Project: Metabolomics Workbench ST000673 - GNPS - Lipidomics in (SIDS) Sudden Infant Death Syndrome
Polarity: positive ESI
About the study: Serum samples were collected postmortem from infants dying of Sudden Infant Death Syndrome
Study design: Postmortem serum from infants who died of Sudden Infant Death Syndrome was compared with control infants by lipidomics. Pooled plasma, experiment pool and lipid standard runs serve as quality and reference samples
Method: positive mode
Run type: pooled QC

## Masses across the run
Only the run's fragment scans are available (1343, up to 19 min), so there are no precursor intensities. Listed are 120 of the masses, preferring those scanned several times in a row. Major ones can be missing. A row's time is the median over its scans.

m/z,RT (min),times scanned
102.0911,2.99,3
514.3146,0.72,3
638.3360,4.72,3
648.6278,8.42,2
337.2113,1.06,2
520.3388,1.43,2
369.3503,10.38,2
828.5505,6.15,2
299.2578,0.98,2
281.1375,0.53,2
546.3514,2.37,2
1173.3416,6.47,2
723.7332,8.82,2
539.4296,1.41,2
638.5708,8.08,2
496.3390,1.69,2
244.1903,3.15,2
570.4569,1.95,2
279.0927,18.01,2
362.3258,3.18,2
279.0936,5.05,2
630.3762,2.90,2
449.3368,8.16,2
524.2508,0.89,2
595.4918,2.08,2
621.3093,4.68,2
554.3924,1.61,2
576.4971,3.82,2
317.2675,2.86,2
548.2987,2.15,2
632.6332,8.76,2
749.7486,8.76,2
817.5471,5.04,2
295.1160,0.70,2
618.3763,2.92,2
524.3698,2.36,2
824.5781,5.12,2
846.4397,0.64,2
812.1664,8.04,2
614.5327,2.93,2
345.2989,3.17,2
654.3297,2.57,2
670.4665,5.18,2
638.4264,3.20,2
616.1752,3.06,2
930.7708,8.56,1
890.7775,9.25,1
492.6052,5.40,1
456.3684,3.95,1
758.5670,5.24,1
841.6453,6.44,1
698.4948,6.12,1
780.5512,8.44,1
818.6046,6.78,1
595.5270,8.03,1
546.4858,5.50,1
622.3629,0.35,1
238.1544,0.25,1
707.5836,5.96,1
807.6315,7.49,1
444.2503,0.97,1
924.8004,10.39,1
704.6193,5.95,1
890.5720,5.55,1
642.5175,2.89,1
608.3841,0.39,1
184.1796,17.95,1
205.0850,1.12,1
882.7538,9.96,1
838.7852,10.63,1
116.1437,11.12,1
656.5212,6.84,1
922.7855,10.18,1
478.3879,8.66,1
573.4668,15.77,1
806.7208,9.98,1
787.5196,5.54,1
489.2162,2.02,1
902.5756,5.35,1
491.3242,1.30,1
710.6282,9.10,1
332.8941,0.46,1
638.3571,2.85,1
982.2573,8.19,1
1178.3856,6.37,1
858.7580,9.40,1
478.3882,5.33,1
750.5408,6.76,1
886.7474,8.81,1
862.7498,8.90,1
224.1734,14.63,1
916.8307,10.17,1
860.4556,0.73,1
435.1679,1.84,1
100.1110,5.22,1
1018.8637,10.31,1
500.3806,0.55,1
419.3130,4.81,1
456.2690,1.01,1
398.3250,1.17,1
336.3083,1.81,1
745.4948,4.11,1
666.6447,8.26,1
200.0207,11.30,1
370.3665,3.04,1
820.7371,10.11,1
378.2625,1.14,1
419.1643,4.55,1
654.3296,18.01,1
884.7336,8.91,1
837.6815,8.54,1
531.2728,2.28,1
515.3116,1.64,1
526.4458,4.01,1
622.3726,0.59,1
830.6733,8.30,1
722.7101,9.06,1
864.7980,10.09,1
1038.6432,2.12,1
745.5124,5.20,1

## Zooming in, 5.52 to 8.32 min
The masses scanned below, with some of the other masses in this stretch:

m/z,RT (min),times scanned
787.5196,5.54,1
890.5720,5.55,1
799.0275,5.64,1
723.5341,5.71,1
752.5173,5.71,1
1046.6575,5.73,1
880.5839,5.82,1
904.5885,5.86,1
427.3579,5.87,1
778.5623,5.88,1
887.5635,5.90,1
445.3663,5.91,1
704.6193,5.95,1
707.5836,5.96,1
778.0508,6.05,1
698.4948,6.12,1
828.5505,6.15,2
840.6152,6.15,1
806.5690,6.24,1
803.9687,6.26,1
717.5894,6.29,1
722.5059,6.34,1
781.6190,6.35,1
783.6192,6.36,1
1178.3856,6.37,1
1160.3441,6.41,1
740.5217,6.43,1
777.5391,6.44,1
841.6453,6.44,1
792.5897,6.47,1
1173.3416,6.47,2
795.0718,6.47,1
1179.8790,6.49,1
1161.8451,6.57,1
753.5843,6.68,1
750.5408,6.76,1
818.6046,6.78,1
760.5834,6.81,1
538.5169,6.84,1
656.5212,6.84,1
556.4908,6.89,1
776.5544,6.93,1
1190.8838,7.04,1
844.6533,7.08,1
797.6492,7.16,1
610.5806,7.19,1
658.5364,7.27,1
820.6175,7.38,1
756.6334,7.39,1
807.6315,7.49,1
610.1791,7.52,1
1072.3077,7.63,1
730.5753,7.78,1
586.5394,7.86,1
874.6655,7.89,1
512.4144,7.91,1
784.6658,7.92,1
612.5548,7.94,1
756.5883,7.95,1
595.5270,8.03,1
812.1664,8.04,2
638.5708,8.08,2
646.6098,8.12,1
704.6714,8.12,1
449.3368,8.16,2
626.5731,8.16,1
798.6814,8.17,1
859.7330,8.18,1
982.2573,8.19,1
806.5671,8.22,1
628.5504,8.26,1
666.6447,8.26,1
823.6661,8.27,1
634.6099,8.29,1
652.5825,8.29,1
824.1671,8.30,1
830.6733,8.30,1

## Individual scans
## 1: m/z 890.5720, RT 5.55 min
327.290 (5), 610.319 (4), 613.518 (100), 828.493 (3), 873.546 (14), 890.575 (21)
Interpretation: PI 37:4, C46H81O13P, [M+NH4]+; phosphatidylinositol by its class-specific fragments. Sum composition; the individual chains are not resolved.
Peak assignments: 327.290: C20H39O3+ | 613.518: C40H69O4+ | 873.546: C46H82O13P+ loss of NH3 | 890.575: C46H85NO13P+ precursor

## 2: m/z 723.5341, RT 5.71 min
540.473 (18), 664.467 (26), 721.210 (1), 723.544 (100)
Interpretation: C39H77N2NaO6P+; most likely C39H77N2O6P as [M+Na]+. No structure assigned. (p = 0.84).
Peak assignments: 540.473: C34H63NNaO2+ | 664.467: C36H68NNaO6P+ loss of C3H9N | 723.544: C39H77N2NaO6P+ precursor

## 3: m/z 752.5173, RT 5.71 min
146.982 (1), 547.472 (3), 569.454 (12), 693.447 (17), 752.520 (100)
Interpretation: C40H76NNaO8P+; most likely C40H76NO8P as [M+Na]+. No structure assigned. (p = 0.98). Likely class: Glycerophospholipids.
Peak assignments: 146.982: C2H5NaO4P+ | 693.447: C37H67NaO8P+ loss of C3H9N | 752.520: C40H76NNaO8P+ precursor

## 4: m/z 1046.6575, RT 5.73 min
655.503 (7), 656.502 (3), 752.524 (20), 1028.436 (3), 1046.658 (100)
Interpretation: Tentatively iGb3Cer d18:1/16:0, CCCCCCCCCCCCCC=CC(O)C(COC1OC(CO)C(OC2OC(CO)C(O)C(OC3OC(CO)C(O)C(O)C3O)C2O)C(O)C1O)NC(=O)CCCCCCCCCCCCCCC or a related isomer (C52H97NO18, [M+Na]+). This ion alone may not settle the call. (p = 0.52).
Peak assignments: 655.503: C37H69NO8+• | 752.524: C40H75NNaO10+ | 1046.658: C52H97NNaO18+ precursor

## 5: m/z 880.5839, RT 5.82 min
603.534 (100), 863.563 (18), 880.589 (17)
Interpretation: C45H87NO13P+; most likely C45H83O13P as [M+NH4]+. No structure assigned. (p = 0.99).
Peak assignments: 603.534: C39H71O4+ | 863.563: C45H84O13P+ loss of NH3 | 880.589: C45H87NO13P+ precursor

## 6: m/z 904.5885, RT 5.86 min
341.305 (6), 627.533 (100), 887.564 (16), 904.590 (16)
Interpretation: C47H87NO13P+; most likely C47H83O13P as [M+NH4]+. No structure assigned. (p = 0.99).
Peak assignments: 341.305: C21H41O3+ | 627.533: C41H71O4+ | 887.564: C47H84O13P+ loss of NH3 | 904.590: C47H87NO13P+ precursor

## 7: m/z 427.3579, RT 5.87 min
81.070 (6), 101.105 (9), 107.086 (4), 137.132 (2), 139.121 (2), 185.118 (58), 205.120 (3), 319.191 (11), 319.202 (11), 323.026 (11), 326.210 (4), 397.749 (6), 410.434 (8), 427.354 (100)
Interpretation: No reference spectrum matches. No confident formula. By mass alone: 107.086 C8H11+, 81.070 C6H9+.

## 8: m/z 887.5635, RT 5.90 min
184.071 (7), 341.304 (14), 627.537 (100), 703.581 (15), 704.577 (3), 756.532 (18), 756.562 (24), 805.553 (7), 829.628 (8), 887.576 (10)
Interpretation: Elutes with scan 6, and together they fit one molecule, C47H83O13P, as [M+NH4]+ there and [M+H]+ here. Probably PI 38:4, C47H83O13P, as [M+H]+. (p = 0.79).
Peak assignments: 341.304: C21H41O3+ | 627.537: C41H71O4+ | 703.581: C44H80O4P+ | 756.532: C42H77O9P+•

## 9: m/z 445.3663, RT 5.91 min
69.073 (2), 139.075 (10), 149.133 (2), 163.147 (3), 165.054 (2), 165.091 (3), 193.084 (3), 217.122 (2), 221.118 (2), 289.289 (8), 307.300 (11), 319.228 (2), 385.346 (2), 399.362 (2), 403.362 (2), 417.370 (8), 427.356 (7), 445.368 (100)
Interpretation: The ion is C29H49O3+. (p = 0.98).
Peak assignments: 139.075: C8H11O2+ | 149.133: C11H17+ | 165.054: C9H9O3+ | 165.091: C10H13O2+ | 217.122: C14H17O2+ | 221.118: C13H17O3+ | 289.289: C21H37+ | 307.300: C21H39O+ | 319.228: C20H31O3+ | 385.346: C27H45O+ loss of C2H4O2 | 399.362: C28H47O+ loss of CH2O2 | 427.356: C29H47O2+ loss of H2O | 445.368: C29H49O3+ precursor

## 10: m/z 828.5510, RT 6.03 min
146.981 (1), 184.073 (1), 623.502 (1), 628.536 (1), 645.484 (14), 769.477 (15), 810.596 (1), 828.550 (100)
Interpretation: C46H80NNaO8P+; most likely C46H80NO8P as [M+Na]+. No structure assigned. (p = 0.92). Likely class: Glycerophospholipids.
Peak assignments: 769.477: C43H71NaO8P+ loss of C3H9N | 828.550: C46H80NNaO8P+ precursor

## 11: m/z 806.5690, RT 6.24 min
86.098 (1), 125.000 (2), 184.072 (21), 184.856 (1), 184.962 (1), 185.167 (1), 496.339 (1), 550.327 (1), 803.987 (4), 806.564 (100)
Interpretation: Level 3: PC 38:6 | C46H80NO8P | [M+H]+.
Peak assignments: 125.000: C2H6O4P+ | 496.339: C24H51NO7P+ | 806.564: C46H81NO8P+ precursor

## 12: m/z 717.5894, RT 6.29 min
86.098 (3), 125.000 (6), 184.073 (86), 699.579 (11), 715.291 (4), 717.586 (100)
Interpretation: [M+H]+ of SM 35:1;O2, C40H81N2O6P (rule-based lipid annotation).
Peak assignments: 125.000: C2H6O4P+ | 184.073: C5H15NO4P+ | 699.579: C40H80N2O5P+ loss of H2O | 717.586: C40H82N2O6P+ precursor

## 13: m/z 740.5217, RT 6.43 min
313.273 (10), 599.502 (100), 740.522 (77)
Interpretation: The ion is C41H75NO8P+. (p = 0.97).
Peak assignments: 313.273: C19H37O3+ | 599.502: C39H67O4+ | 740.522: C41H75NO8P+ precursor

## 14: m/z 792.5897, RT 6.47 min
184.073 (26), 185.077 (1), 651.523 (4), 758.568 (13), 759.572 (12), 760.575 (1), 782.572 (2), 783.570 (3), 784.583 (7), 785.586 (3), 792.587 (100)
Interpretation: ether phosphatidylcholine; PC O-38:6; C46H82NO7P; [M+H]+. Only the total of carbons and double bonds is known.
Peak assignments: 184.073: C5H15NO4P+ | 792.587: C46H83NO7P+ precursor

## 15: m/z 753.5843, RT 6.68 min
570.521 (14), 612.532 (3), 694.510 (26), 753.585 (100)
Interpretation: Lipid SM 36:1;O2 (C41H83N2O6P, [M+Na]+); chains and positions are not fixed. (p = 0.95).
Peak assignments: 570.521: C36H69NNaO2+ | 694.510: C38H74NNaO6P+ loss of C3H9N | 753.585: C41H83N2NaO6P+ precursor

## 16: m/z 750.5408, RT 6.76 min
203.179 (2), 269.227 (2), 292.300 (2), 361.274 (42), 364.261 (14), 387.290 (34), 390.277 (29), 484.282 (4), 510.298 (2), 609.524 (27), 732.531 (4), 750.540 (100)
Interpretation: C43H77NO7P+; most likely C43H76NO7P as [M+H]+. No structure assigned. (p = 0.98).
Peak assignments: 203.179: C15H23+ | 361.274: C23H37O3+ | 387.290: C25H39O3+ | 484.282: C25H43NO6P+ | 510.298: C27H45NO6P+ | 609.524: C41H69O3+ | 732.531: C43H75NO6P+ loss of H2O | 750.540: C43H77NO7P+ precursor

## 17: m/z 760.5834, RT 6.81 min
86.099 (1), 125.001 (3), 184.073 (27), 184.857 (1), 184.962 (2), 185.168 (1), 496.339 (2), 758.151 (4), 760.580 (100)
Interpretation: Fragments are those of a phosphatidylcholine. Mass fits PC 34:1, C42H82NO8P, as [M+H]+. Sum composition; the individual chains are not resolved.
Peak assignments: 125.001: C2H6O4P+ | 184.073: C5H15NO4P+ | 496.339: C24H51NO7P+ | 760.580: C42H83NO8P+ precursor

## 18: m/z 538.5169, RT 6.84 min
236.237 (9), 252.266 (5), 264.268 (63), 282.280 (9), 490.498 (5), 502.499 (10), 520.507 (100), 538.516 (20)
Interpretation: Fragments are those of a ceramide. Mass fits Cer 18:1;O2/16:0, C34H67NO3, as [M+H]+. Double-bond positions are not determined.
Peak assignments: 236.237: C16H30N+ | 264.268: C18H34N+ | 282.280: C18H36NO+ | 490.498: C33H64NO+ loss of CH4O2 | 502.499: C34H64NO+ loss of 2 H2O | 520.507: C34H66NO2+ loss of H2O | 538.516: C34H68NO3+ precursor

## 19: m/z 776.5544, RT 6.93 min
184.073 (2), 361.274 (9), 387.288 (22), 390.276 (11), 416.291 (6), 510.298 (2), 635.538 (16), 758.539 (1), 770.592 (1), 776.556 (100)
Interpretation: The ion is C45H79NO7P+. (p = 0.99).
Peak assignments: 184.073: C5H15NO4P+ | 361.274: C23H37O3+ | 387.288: C25H39O3+ | 390.276: C20H41NO4P+ | 416.291: C22H43NO4P+ | 510.298: C27H45NO6P+ | 635.538: C43H71O3+ | 776.556: C45H79NO7P+ precursor

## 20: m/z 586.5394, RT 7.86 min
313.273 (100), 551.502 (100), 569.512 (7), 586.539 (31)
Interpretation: DG 16:0_16:0, C35H68O5, [M+NH4]+; diacylglycerol by its class-specific fragments.
Peak assignments: 313.273: C19H37O3+ | 551.502: C35H67O4+ loss of H2O + NH3 | 569.512: C35H69O5+ loss of NH3 | 586.539: C35H72NO5+ precursor

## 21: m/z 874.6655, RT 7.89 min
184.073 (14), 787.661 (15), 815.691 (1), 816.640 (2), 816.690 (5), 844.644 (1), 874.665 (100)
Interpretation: Lipid: PC O-44:7 (C52H92NO7P, [M+H]+). Only the total of carbons and double bonds is known.
Peak assignments: 184.073: C5H15NO4P+ | 816.640: C50H89O6P+• | 874.665: C52H93NO7P+ precursor

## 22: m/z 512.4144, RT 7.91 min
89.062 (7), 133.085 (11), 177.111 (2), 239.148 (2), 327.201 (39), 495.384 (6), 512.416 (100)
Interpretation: C26H58NO8+; most likely C26H54O8 as [M+NH4]+. No structure assigned. (p = 0.97). Likely class: Organooxygen compounds.
Peak assignments: 133.085: C6H13O3+ | 177.111: C8H17O4+ | 239.148: C10H23O6+ | 327.201: C14H31O8+ | 512.416: C26H58NO8+ precursor
Possible structures for C26H54O8 [M+NH4]+ (probability): Dodecylheptaglycol, CCCCCCCCCCCCOCCOCCOCCOCCOCCOCCOCCO 0.14 | CCCCCCCCCCC(C)OCCOCCOCCOCCOCCOCCOCCO (in silico) 0.07 | CCCCCCCC(CCCC)OCCOCCOCCOCCOCCOCCOCCO 0.06 | something else 0.73

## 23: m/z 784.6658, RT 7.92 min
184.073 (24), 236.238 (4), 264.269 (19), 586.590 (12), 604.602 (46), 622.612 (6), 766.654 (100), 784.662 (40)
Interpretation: C46H90NO8+; most likely C46H89NO8 as [M+H]+. No structure assigned. (p = 1.00). Likely class: Sphingolipids.
Peak assignments: 236.238: C16H30N+ | 264.269: C18H34N+ | 586.590: C40H76NO+ | 604.602: C40H78NO2+ | 622.612: C40H80NO3+ | 766.654: C46H88NO7+ loss of H2O | 784.662: C46H90NO8+ precursor

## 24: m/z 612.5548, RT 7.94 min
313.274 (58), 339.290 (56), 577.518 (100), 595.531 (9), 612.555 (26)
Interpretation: Level 3: DG 16:0_18:1 | C37H70O5 | [M+NH4]+. Double-bond positions are not determined.
Peak assignments: 313.274: C19H37O3+ | 339.290: C21H39O3+ | 577.518: C37H69O4+ loss of H2O + NH3 | 595.531: C37H71O5+ loss of NH3 | 612.555: C37H74NO5+ precursor

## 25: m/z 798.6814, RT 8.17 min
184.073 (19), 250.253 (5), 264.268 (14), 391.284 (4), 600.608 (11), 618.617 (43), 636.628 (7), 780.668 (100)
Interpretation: C47H92NO8+; most likely C47H91NO8 as [M+H]+. No structure assigned. (p = 0.99).
Peak assignments: 250.253: C17H32N+ | 264.268: C18H34N+ | 600.608: C41H78NO+ | 618.617: C41H80NO2+ | 636.628: C41H82NO3+ | 780.668: C47H90NO7+ loss of H2O

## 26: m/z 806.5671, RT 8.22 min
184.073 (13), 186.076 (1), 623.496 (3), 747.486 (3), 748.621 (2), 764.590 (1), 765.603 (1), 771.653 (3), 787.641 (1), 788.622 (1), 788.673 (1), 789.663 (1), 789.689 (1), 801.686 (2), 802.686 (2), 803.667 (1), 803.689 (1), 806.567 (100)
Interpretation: Lipid: PC 38:6 (C46H80NO8P, [M+H]+). Sum composition; the individual chains are not resolved.
Peak assignments: 184.073: C5H15NO4P+ | 806.567: C46H81NO8P+ precursor

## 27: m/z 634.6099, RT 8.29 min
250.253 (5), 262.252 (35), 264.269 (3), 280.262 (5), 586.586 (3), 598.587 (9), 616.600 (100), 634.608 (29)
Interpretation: C41H80NO3+; most likely C41H79NO3 as [M+H]+. No structure assigned. (p = 0.99).
Peak assignments: 250.253: C17H32N+ | 262.252: C18H32N+ | 616.600: C41H78NO2+ loss of H2O | 634.608: C41H80NO3+ precursor

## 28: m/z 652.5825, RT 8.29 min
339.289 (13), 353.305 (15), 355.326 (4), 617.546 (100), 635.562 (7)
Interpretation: Tentative composition C40H78NO5+. A better scan would help confirm this.

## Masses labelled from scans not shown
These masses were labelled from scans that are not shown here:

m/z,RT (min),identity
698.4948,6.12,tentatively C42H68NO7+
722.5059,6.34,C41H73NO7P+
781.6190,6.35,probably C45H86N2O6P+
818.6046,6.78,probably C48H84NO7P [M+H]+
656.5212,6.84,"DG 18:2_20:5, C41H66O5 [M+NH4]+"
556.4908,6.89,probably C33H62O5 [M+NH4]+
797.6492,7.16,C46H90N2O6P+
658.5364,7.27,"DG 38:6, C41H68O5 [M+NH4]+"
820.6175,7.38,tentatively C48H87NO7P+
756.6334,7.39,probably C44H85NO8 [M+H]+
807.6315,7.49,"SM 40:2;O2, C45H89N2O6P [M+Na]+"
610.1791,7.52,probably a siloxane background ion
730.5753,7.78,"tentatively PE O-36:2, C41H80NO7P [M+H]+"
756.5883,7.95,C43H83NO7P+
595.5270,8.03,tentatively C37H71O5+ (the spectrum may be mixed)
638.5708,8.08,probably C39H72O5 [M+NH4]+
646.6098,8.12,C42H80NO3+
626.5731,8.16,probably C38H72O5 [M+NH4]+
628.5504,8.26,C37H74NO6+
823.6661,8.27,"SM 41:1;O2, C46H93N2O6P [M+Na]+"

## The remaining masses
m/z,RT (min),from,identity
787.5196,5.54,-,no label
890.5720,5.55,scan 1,"PI 37:4, C46H81O13P [M+NH4]+"
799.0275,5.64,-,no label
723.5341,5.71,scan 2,probably C39H77N2O6P [M+Na]+
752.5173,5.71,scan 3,probably C40H76NO8P [M+Na]+
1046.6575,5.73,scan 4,"tentatively iGb3Cer d18:1/16:0 or an isomer, C52H97NO18 [M+Na]+"
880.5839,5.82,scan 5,probably C45H83O13P [M+NH4]+
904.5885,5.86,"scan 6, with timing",probably [M+NH4]+ of the molecule that gives 887.5635 (likely PI 38:4)
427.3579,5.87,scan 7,no label
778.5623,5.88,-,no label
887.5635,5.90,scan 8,"likely PI 38:4, C47H83O13P [M+H]+"
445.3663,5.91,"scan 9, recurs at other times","C29H49O3+ (perhaps background, or a peak's tail)"
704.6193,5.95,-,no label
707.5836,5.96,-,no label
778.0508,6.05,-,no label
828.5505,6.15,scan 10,probably C46H80NO8P [M+Na]+
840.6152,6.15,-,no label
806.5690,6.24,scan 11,"PC 38:6, C46H80NO8P [M+H]+"
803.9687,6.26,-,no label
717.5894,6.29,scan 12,"SM 35:1;O2, C40H81N2O6P [M+H]+"
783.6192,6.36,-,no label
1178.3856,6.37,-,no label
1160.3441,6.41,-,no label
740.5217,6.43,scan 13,C41H75NO8P+
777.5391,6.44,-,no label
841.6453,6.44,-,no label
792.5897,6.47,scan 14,"PC O-38:6, C46H82NO7P [M+H]+"
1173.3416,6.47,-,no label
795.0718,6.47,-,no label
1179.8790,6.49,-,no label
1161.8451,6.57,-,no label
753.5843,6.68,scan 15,"SM 36:1;O2, C41H83N2O6P [M+Na]+"
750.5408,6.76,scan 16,probably C43H76NO7P [M+H]+
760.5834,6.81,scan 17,"PC 34:1, C42H82NO8P [M+H]+"
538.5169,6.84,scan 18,"Cer 18:1;O2/16:0, C34H67NO3 [M+H]+"
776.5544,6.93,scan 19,C45H79NO7P+
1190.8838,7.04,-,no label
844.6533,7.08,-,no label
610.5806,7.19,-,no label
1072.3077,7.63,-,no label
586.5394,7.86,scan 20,"DG 16:0_16:0, C35H68O5 [M+NH4]+"
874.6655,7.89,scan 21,"PC O-44:7, C52H92NO7P [M+H]+"
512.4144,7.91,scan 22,probably C26H54O8 [M+NH4]+
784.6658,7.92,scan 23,probably C46H89NO8 [M+H]+
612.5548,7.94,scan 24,"DG 16:0_18:1, C37H70O5 [M+NH4]+"
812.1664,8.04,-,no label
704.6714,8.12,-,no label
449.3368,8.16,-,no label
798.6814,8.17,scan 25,probably C47H91NO8 [M+H]+
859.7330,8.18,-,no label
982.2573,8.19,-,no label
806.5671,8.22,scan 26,"PC 38:6, C46H80NO8P [M+H]+"
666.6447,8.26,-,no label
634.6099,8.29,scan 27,probably C41H79NO3 [M+H]+
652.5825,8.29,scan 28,tentatively C40H78NO5+
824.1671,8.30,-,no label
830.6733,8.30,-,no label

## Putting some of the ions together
- At 5.90 min, 2 masses probably come from one molecule, likely PI 38:4 (C47H83O13P): 887.5635 [M+H]+ and 904.5885 [M+NH4]+.